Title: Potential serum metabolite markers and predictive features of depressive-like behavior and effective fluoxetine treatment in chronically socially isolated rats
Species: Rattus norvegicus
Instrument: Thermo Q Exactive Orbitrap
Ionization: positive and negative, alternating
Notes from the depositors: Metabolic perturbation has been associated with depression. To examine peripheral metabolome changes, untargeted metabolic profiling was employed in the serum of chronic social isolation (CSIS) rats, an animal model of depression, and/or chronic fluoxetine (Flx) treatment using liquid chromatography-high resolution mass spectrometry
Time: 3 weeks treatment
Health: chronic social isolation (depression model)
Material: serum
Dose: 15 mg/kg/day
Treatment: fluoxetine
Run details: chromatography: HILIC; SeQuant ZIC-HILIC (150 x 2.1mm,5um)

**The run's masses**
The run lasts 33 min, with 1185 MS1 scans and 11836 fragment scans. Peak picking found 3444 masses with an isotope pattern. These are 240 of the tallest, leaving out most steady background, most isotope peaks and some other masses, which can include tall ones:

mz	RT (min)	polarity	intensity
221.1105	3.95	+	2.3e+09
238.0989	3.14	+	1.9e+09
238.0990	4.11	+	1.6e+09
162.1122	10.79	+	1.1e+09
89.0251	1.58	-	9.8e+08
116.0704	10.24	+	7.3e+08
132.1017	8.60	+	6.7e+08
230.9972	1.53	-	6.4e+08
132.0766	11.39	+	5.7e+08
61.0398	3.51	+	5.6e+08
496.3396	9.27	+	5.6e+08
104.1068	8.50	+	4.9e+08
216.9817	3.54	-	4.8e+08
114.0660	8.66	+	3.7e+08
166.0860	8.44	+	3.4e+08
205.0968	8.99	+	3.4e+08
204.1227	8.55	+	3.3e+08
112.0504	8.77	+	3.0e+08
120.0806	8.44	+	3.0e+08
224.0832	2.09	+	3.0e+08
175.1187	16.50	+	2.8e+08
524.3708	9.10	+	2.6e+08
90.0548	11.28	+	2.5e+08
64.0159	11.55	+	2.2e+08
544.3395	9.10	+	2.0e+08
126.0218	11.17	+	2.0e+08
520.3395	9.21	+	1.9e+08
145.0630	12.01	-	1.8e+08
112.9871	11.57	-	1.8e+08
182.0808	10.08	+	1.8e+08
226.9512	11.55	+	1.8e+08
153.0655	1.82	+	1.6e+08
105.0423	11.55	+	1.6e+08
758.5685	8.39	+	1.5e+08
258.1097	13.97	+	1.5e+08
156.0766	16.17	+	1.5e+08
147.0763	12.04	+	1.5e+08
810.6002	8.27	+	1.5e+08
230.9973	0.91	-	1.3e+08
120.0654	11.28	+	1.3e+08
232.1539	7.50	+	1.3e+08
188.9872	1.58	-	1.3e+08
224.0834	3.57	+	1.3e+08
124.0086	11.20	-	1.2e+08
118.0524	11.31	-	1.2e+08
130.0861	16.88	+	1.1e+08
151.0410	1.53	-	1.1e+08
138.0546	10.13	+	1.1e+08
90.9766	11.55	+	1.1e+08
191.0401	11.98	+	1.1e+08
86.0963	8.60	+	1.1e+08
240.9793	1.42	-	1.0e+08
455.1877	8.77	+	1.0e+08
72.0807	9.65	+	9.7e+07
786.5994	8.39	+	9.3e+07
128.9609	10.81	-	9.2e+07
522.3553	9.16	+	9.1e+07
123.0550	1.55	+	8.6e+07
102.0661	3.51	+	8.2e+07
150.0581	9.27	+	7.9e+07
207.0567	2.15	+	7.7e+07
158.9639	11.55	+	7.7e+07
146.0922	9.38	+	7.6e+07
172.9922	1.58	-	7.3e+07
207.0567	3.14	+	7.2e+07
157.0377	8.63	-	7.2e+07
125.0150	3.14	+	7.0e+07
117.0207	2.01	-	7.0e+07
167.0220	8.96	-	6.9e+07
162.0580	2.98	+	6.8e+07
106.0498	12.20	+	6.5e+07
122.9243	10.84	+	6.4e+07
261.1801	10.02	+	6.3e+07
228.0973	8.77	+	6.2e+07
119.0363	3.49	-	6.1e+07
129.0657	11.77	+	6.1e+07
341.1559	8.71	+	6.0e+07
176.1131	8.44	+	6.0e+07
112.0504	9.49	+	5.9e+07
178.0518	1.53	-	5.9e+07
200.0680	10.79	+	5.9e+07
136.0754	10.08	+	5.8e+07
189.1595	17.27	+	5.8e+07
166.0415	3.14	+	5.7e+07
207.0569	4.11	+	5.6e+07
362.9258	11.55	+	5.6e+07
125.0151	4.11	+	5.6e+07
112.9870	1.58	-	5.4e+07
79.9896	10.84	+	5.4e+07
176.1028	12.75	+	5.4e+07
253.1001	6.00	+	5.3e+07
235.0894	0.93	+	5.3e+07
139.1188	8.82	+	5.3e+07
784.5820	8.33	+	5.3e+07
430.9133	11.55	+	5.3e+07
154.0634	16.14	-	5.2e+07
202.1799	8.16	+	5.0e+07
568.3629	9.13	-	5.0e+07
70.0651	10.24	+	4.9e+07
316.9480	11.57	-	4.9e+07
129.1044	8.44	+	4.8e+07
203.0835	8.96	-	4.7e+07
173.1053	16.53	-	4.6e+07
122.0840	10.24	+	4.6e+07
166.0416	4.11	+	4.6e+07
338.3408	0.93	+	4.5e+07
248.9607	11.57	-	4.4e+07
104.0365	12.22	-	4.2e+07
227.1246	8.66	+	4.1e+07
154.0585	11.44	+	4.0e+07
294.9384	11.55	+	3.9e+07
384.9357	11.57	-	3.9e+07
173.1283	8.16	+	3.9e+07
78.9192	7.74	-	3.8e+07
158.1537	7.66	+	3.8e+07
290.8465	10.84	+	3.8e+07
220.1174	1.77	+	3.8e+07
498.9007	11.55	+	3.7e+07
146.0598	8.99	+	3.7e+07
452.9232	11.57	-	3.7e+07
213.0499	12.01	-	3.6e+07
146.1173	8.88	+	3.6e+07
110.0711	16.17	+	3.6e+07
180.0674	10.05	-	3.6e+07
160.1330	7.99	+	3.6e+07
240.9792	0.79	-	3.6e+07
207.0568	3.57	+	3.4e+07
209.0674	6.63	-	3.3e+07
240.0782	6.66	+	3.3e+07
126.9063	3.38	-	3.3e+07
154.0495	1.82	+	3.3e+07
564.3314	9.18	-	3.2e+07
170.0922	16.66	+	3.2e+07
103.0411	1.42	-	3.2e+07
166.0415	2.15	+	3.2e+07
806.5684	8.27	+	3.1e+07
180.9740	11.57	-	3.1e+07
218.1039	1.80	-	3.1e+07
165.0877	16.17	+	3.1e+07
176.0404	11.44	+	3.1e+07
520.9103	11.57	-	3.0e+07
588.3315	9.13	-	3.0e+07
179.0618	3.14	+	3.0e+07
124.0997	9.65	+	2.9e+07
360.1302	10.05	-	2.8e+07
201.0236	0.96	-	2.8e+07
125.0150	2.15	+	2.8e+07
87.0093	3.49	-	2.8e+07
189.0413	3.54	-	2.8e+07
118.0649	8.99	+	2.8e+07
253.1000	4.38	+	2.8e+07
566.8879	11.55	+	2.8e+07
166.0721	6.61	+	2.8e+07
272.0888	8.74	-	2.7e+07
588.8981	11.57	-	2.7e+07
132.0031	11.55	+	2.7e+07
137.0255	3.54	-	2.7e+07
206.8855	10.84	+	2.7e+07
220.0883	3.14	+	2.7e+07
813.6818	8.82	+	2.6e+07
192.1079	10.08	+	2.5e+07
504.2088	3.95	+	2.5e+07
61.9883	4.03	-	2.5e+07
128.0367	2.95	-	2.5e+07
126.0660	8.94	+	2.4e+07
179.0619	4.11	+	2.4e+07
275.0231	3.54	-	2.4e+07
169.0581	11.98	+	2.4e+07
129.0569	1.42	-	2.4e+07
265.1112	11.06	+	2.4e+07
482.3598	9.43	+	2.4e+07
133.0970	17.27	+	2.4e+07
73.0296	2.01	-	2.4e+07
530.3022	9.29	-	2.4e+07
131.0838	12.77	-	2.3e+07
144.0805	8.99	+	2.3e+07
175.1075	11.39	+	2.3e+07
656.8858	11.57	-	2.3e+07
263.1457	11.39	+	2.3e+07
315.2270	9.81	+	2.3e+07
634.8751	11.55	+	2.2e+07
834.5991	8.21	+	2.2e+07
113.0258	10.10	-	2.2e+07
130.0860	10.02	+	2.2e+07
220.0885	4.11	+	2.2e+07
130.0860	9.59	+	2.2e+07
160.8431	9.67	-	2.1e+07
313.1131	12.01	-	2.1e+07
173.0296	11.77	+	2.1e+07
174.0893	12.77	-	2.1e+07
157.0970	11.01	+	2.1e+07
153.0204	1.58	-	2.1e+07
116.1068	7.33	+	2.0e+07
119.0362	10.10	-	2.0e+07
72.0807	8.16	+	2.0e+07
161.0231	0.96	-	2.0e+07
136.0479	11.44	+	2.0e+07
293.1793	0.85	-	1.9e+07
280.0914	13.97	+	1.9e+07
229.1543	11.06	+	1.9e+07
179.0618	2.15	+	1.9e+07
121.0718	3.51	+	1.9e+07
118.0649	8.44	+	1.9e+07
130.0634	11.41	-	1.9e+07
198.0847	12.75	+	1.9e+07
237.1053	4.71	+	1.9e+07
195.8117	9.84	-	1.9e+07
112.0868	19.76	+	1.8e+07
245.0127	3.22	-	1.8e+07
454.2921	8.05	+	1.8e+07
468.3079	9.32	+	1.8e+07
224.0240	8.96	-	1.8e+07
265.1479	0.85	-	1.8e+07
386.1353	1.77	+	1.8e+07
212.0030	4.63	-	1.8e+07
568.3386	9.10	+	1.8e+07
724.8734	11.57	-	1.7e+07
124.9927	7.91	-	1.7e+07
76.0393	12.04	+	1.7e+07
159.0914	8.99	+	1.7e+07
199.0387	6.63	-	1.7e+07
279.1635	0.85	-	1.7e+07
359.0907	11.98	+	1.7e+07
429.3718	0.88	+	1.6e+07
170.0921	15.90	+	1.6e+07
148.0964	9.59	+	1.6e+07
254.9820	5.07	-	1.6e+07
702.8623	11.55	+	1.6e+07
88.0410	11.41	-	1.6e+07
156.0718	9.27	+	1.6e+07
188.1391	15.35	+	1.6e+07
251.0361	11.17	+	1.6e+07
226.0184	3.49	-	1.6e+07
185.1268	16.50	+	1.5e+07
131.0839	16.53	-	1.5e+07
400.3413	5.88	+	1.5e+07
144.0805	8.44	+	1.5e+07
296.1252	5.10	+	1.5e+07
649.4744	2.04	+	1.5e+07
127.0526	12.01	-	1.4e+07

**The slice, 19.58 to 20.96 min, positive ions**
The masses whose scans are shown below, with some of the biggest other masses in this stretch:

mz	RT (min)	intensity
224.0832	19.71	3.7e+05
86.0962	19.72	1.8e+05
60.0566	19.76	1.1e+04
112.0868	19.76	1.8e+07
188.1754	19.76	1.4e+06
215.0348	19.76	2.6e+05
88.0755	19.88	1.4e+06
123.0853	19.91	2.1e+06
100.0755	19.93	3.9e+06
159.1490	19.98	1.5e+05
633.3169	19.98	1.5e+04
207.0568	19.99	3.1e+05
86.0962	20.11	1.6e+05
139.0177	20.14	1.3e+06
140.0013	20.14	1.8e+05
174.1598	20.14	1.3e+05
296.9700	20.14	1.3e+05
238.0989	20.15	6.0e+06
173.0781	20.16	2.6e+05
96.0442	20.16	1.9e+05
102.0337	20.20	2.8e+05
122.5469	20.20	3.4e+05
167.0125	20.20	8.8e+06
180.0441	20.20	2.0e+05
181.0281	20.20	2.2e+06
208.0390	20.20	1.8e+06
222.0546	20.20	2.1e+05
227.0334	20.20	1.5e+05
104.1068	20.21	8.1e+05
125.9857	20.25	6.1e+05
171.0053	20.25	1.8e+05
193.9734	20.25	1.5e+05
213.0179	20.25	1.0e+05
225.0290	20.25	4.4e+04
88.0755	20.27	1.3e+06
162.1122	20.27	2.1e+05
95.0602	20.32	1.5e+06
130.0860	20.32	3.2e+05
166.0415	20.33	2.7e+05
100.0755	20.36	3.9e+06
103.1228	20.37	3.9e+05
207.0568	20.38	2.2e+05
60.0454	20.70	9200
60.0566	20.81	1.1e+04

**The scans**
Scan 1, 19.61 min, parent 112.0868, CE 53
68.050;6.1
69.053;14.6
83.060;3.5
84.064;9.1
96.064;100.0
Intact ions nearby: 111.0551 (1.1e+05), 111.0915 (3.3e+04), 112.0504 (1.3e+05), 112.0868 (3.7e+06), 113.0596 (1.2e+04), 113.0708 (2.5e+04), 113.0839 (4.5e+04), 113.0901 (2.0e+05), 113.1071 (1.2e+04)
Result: Composition C5H10N3+; not identified further. Much of the strong signal is not assigned to this ion.

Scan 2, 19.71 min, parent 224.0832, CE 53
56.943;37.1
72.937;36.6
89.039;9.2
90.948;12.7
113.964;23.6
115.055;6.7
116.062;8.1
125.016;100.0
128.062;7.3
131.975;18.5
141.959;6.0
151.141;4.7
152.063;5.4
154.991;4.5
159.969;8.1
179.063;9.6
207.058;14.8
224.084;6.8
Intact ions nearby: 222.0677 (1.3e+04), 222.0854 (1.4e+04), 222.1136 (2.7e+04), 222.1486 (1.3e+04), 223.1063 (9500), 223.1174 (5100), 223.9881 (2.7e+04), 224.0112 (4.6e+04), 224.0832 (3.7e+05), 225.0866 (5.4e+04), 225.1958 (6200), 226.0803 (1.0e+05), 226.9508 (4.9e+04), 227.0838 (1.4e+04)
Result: Composition C12H15ClNO+; not identified further. Much of the strong signal is not assigned to this ion.

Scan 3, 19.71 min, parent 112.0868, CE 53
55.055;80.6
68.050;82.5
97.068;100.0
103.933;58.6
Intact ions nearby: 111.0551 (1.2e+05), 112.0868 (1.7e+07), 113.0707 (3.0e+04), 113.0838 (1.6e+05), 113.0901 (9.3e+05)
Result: Composition C5H10N3+; not identified further.
Annotated peaks: m/z 55.055 C4H7+; m/z 68.050 C4H6N+

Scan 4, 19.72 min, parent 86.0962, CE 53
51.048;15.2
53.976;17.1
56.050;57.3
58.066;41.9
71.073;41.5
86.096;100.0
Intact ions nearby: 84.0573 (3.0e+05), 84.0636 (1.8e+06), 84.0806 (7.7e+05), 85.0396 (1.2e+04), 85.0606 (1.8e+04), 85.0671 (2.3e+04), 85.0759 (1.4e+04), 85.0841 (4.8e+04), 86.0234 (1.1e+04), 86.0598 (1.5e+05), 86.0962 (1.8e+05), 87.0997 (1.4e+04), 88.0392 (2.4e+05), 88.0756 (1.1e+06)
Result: Likely formula C5H11N ([M+H]+, ion C5H12N+).
Candidates, with the chance of each: N,N-dimethylcyclopropanamine, CN(C)C1CC1 as [M+H]+, p=0.12; C=[N+](C[CH2-])CC as [M+H]+, p=0.06; 1-(dimethylamino)propan-2-ol, CC(O)CN(C)C as [M+H-H2O]+, p=0.06; other, p=0.76
Annotated peaks: m/z 56.050 C3H6N+; m/z 58.066 C3H8N+; m/z 86.096 C5H12N+ precursor

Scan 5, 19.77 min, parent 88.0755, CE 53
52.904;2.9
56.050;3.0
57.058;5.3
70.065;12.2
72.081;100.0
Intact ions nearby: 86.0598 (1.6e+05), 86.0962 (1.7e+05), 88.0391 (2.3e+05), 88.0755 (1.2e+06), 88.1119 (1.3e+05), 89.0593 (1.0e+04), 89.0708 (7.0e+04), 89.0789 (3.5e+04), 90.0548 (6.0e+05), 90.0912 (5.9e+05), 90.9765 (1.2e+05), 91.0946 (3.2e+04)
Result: Likely formula C4H9NO ([M+H]+, ion C4H10NO+).

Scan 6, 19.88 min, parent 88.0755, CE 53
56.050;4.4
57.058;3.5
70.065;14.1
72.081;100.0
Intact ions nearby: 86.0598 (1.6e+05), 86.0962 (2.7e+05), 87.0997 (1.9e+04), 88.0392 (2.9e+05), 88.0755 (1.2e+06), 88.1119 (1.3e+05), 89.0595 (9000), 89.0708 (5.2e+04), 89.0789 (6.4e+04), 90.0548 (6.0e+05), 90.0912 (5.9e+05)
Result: Likely formula C4H9NO ([M+H]+, ion C4H10NO+).

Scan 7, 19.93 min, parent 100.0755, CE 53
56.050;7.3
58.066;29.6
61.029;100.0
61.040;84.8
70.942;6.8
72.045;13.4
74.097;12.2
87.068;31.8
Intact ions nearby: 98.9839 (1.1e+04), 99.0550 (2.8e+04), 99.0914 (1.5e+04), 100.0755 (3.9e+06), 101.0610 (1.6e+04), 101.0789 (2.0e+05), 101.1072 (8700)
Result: Composition C5H10NO+; not identified further. Much of the strong signal is not assigned to this ion.

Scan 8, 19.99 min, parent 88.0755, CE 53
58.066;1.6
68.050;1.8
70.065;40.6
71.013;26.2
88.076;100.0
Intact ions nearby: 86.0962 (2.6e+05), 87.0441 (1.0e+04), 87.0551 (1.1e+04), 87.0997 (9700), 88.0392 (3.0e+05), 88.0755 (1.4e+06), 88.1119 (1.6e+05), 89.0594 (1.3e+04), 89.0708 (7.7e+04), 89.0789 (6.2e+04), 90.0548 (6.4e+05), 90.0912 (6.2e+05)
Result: Likely formula C4H9NO ([M+H]+, ion C4H10NO+).
Candidates for C4H9NO [M+H]+, with the chance of each: 2-(1-Aziridinyl)ethanol, OCCN1CC1, p=0.17; pyrrolidin-3-ol, OC1CCNC1, p=0.06; Morpholine, C1COCCN1, p=0.06; 3-aminobutan-2-one, CC(=O)C(C)N, p=0.04; other, p=0.67
Annotated peaks: m/z 70.065 C4H8N+; m/z 88.076 C4H10NO+ precursor

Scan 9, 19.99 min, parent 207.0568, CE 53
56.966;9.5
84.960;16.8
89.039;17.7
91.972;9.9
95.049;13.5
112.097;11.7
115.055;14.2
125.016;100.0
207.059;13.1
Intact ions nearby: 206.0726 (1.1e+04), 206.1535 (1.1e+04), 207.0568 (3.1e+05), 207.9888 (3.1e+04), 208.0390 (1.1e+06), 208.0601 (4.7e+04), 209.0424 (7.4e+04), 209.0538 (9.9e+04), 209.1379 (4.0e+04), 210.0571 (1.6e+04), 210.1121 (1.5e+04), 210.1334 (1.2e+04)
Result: Best ion formula, uncertain: C12H12ClO+. Class: Benzene and substituted derivatives.
Annotated peaks: m/z 89.039 C7H5+; m/z 95.049 C6H7O+; m/z 115.055 C9H7+; m/z 125.016 C7H6Cl+; m/z 207.059 C12H12ClO+ precursor

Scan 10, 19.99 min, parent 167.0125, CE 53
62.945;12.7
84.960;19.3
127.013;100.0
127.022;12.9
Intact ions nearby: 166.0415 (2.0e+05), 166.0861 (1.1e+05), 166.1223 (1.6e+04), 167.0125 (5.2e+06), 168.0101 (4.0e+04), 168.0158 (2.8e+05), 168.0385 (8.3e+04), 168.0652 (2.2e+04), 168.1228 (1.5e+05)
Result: Reads as inorganic or metal-containing ion. This scan alone may not settle the call.

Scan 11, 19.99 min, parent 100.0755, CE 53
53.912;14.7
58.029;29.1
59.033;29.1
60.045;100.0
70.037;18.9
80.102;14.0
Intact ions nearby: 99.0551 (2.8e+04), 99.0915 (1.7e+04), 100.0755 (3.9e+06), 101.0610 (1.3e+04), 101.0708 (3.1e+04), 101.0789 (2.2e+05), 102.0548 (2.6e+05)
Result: Composition C5H10NO+; not identified further.
Annotated peaks: m/z 58.029 C2H4NO+; m/z 60.045 C2H6NO+

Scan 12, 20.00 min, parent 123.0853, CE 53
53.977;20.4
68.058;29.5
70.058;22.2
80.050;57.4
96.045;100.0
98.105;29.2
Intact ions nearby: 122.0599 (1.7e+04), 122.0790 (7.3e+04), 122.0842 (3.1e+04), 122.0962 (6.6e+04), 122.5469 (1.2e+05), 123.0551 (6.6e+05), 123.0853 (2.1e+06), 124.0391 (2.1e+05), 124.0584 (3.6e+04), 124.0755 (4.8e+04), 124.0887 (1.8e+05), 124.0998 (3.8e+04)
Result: Formula: undetermined. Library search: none.

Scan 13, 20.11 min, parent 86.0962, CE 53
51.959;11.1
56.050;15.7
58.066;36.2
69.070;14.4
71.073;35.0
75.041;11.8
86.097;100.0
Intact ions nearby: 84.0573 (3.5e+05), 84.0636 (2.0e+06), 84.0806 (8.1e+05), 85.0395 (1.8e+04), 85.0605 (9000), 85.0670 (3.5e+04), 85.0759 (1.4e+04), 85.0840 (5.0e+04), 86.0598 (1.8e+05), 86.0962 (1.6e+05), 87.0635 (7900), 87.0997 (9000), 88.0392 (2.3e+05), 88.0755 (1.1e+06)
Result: Composition C5H12N+; not identified further.
Annotated peaks: m/z 56.050 C3H6N+; m/z 58.066 C3H8N+; m/z 69.070 C5H9+; m/z 86.097 C5H12N+ precursor

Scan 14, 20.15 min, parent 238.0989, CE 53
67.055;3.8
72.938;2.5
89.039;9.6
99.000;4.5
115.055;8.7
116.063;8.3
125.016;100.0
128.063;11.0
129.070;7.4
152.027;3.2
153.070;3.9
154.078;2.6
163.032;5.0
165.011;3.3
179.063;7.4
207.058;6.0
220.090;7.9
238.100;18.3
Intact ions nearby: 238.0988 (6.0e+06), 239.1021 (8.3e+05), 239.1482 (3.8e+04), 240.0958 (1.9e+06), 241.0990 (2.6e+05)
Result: Ketamine, C13H16ClNO, [M+H]+, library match (level 2). SMILES CNC1(c2ccccc2Cl)CCCCC1=O. (Benzenoids > Benzene and substituted derivatives).
Annotated peaks: m/z 67.055 C5H7+; m/z 89.039 C7H5+; m/z 99.000 C5H4Cl+; m/z 115.055 C9H7+; m/z 125.016 C7H6Cl+ chlorobenzyl; m/z 128.063 C10H8+•; m/z 129.070 C10H9+; m/z 152.027 C8H7ClN+; m/z 163.032 C10H8Cl+; m/z 165.011 C9H6ClO+; m/z 238.100 C13H17ClNO+ precursor

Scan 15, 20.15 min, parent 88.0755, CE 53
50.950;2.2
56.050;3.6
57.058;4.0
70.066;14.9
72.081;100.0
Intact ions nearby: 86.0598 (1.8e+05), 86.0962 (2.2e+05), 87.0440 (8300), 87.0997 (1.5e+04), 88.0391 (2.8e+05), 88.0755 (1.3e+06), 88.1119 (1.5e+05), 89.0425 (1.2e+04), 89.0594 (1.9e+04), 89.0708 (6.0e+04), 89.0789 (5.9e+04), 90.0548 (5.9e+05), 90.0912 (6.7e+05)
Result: Likely formula C4H9NO ([M+H]+, ion C4H10NO+).

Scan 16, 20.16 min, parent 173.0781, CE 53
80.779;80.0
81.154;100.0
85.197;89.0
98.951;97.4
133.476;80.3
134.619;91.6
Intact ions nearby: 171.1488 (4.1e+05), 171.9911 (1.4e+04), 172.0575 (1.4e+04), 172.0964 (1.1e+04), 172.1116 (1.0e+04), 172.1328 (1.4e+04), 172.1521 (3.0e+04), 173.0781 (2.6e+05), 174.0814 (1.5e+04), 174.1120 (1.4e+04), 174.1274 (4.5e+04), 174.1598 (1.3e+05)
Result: Best ion formula, uncertain: C6H14NaO4+. This ion alone may not settle the call. Much of the strong signal is not assigned to this ion.

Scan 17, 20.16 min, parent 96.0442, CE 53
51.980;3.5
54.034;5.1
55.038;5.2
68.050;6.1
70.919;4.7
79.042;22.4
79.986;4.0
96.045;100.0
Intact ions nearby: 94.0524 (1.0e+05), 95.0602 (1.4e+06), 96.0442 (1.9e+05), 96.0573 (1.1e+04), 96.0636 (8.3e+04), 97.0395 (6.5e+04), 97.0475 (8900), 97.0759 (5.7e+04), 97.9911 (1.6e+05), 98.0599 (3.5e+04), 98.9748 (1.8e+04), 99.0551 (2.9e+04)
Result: Composition C5H6NO+; not identified further. Possibly formed in the source.
Annotated peaks: m/z 54.034 C3H4N+; m/z 68.050 C4H6N+; m/z 79.042 C5H5N+•; m/z 96.045 C5H6NO+ precursor

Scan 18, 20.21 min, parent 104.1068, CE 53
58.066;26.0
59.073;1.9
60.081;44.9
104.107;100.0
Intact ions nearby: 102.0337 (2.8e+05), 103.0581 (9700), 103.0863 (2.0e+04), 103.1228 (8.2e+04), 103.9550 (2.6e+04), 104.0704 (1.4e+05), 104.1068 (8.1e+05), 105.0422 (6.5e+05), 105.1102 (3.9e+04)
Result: C5H14NO, seen as [M]+; assigned to Choline, C[N+](C)(C)CCO. Class: Organonitrogen compounds.
Candidates for C5H14NO [M]+, with the chance of each: Choline, C[N+](C)(C)CCO, p=0.92; other, p=0.08
Annotated peaks: m/z 58.066 C3H8N+ dimethyliminium; m/z 60.081 C3H10N+ protonated trimethylamine; m/z 104.107 C5H14NO+ precursor

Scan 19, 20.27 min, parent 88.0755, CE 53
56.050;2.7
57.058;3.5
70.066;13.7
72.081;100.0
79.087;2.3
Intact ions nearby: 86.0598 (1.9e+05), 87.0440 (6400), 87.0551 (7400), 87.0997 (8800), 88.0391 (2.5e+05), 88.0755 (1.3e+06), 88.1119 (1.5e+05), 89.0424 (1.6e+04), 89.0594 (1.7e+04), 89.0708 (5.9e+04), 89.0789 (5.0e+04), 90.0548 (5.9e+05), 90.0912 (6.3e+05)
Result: Likely formula C4H9NO ([M+H]+, ion C4H10NO+).

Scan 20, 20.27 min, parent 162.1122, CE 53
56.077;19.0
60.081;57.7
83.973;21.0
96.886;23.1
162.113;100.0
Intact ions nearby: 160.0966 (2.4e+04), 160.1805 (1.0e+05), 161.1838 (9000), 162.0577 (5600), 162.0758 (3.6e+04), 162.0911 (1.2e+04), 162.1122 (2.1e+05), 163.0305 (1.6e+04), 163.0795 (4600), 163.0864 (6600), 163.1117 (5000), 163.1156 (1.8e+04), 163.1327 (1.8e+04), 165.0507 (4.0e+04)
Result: Composition C7H16NO3+; not identified further.

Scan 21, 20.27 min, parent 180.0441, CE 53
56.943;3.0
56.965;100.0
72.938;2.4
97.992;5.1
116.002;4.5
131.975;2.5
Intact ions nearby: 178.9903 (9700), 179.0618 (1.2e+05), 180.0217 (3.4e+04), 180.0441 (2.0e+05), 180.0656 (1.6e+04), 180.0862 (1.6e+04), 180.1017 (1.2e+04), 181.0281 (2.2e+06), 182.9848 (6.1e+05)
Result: Probably not a sample metabolite as such: calcium adduct ion, CaC6H10N3O+.

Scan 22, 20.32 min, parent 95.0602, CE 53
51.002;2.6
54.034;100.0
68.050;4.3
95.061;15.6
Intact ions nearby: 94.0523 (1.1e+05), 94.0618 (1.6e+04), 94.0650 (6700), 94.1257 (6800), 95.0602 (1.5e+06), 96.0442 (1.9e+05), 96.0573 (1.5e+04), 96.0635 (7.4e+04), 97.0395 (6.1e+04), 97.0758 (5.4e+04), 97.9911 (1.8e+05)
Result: Composition C5H7N2+; not identified further.
Annotated peaks: m/z 54.034 C3H4N+; m/z 68.050 C4H6N+; m/z 95.061 C5H7N2+ precursor

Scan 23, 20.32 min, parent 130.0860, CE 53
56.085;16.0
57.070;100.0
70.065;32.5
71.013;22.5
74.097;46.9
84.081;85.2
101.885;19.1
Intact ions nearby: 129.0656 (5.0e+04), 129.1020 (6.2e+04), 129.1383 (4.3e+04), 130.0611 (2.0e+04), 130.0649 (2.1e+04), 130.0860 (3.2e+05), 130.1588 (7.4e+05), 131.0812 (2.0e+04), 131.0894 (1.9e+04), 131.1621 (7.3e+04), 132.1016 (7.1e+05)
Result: Likely formula C6H11NO2 ([M+H]+, ion C6H12NO2+).
Candidates for C6H11NO2 [M+H]+, with the chance of each: 2-iminohexanoic acid, CCCCC(=N)C(=O)O, p=0.04; 2-imino-3-methylpentanoic acid, CCC(C)C(=N)C(=O)O, p=0.04; Pipecolic acid, O=C(O)C1CCCCN1, p=0.03; other, p=0.89
Annotated peaks: m/z 57.070 C4H9+; m/z 70.065 C4H8N+; m/z 71.013 C3H3O2+; m/z 74.097 C4H12N+; m/z 84.081 C5H10N+

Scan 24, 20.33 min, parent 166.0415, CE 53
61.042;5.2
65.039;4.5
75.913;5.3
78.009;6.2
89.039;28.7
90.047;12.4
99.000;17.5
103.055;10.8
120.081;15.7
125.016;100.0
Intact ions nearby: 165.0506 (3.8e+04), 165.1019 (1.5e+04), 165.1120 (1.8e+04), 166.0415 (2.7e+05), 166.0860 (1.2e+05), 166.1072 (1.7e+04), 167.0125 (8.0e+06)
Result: Composition C9H9ClN+; not identified further. Class: Benzene and substituted derivatives.
Annotated peaks: m/z 65.039 C5H5+; m/z 89.039 C7H5+; m/z 90.047 C7H6+•; m/z 99.000 C5H4Cl+; m/z 103.055 C8H7+; m/z 125.016 C7H6Cl+

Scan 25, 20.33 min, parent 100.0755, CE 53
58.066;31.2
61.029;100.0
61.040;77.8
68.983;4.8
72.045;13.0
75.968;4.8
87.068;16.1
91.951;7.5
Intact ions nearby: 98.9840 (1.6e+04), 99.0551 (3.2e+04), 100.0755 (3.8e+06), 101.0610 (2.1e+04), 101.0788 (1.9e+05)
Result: Composition C5H10NO+; not identified further. This scan alone may not settle the call. Much of the strong signal is not assigned to this ion.

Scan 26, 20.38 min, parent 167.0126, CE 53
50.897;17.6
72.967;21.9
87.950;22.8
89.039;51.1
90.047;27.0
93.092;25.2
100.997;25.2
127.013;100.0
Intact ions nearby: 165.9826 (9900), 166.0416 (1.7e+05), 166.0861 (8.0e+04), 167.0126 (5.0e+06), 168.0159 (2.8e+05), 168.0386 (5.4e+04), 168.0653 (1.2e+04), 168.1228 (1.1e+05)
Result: Probably not a sample metabolite as such: calcium adduct ion, CaC5H7N2O2+. This scan alone may not settle the call.

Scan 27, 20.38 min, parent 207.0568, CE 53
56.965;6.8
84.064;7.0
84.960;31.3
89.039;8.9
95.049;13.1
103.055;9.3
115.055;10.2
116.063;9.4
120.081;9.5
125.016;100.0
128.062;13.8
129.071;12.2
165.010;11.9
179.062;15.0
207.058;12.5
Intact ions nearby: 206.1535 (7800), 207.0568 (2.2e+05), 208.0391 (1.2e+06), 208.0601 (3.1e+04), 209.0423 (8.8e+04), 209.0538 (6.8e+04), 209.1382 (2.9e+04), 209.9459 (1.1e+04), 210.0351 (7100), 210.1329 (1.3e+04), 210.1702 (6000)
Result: Composition C12H12ClO+; not identified further.
Candidates for C12H13ClO2 [M+H-H2O]+, with the chance of each: 2-(2-chlorophenyl)-2-hydroxycyclohexan-1-one, O=C1CCCCC1(O)c1ccccc1Cl, p=0.15; other, p=0.85
Annotated peaks: m/z 89.039 C7H5+; m/z 95.049 C6H7O+; m/z 103.055 C8H7+; m/z 115.055 C9H7+; m/z 125.016 C7H6Cl+; m/z 128.062 C10H8+•; m/z 129.071 C10H9+; m/z 165.010 C9H6ClO+; m/z 179.062 C11H12Cl+; m/z 207.058 C12H12ClO+ precursor

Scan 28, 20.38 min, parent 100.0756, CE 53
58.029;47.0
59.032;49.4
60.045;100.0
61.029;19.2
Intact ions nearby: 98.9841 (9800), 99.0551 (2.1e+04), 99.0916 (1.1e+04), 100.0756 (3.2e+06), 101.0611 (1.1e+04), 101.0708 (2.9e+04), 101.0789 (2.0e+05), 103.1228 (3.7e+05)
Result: Composition C5H10NO+; not identified further.
Annotated peaks: m/z 58.029 C2H4NO+; m/z 60.045 C2H6NO+

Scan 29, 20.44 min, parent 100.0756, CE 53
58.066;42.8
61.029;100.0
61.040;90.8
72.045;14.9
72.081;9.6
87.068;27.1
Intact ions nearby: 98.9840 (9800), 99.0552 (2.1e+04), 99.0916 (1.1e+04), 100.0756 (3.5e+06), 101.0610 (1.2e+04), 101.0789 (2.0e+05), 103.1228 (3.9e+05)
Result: Composition C5H10NO+; not identified further. Much of the strong signal is not assigned to this ion.

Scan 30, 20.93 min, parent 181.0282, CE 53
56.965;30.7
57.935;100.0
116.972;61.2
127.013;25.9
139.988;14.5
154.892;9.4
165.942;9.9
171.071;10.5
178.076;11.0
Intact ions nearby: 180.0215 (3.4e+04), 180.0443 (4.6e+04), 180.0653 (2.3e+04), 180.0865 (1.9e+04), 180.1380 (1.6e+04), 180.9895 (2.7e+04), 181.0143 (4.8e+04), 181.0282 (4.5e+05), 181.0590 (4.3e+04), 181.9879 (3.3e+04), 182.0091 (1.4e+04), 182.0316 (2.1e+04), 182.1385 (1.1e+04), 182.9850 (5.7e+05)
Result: Reads as inorganic or metal-containing ion.

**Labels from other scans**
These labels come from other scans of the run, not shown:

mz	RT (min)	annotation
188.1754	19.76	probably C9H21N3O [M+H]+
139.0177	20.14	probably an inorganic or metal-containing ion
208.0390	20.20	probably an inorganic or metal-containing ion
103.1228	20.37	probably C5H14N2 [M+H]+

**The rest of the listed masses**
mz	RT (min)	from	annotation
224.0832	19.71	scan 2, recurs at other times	probably C12H15ClNO+ (the spectrum may be mixed) (perhaps background, or a peak's tail)
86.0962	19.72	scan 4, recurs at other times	probably C5H11N [M+H]+ (perhaps background, or a peak's tail)
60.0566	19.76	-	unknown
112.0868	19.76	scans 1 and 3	probably C5H10N3+ (the spectrum may be mixed)
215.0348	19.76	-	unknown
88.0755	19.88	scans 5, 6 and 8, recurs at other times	probably C4H9NO [M+H]+ (perhaps background, or a peak's tail)
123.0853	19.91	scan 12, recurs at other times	unknown (perhaps background, or a peak's tail)
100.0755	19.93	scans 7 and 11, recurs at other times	probably C5H10NO+ (the spectrum may be mixed) (perhaps background, or a peak's tail)
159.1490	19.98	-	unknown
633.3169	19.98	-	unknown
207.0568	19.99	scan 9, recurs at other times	tentatively C12H12ClO+ (perhaps background, or a peak's tail)
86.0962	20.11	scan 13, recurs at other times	C5H12N+ (perhaps background, or a peak's tail)
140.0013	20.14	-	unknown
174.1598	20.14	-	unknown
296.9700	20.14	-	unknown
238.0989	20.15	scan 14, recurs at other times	putatively Ketamine, C13H16ClNO [M+H]+ (perhaps background, or a peak's tail)
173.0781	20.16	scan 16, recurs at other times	tentatively C6H14NaO4+ (the spectrum may be mixed) (perhaps background, or a peak's tail)
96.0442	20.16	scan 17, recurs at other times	C5H6NO+ (perhaps background, or a peak's tail)
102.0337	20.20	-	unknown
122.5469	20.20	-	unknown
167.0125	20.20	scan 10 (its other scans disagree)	probably an inorganic or metal-containing ion
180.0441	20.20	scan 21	probably a calcium adduct ion
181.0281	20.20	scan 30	probably an inorganic or metal-containing ion
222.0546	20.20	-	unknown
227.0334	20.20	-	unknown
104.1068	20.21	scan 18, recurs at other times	Choline, C5H14NO [M]+ (perhaps background, or a peak's tail)
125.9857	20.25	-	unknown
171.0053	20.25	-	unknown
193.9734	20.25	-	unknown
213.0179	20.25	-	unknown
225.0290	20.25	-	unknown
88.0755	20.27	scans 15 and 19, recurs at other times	probably C4H9NO [M+H]+ (perhaps background, or a peak's tail)
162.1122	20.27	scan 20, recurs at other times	probably C7H16NO3+ (perhaps background, or a peak's tail)
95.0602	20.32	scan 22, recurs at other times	C5H7N2+ (perhaps background, or a peak's tail)
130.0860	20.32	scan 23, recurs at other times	probably C6H11NO2 [M+H]+ (perhaps background, or a peak's tail)
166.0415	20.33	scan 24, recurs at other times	C9H9ClN+ (perhaps background, or a peak's tail)
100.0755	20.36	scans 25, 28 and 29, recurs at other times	probably C5H10NO+ (the spectrum may be mixed) (perhaps background, or a peak's tail)
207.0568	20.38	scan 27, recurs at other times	C12H12ClO+ (perhaps background, or a peak's tail)
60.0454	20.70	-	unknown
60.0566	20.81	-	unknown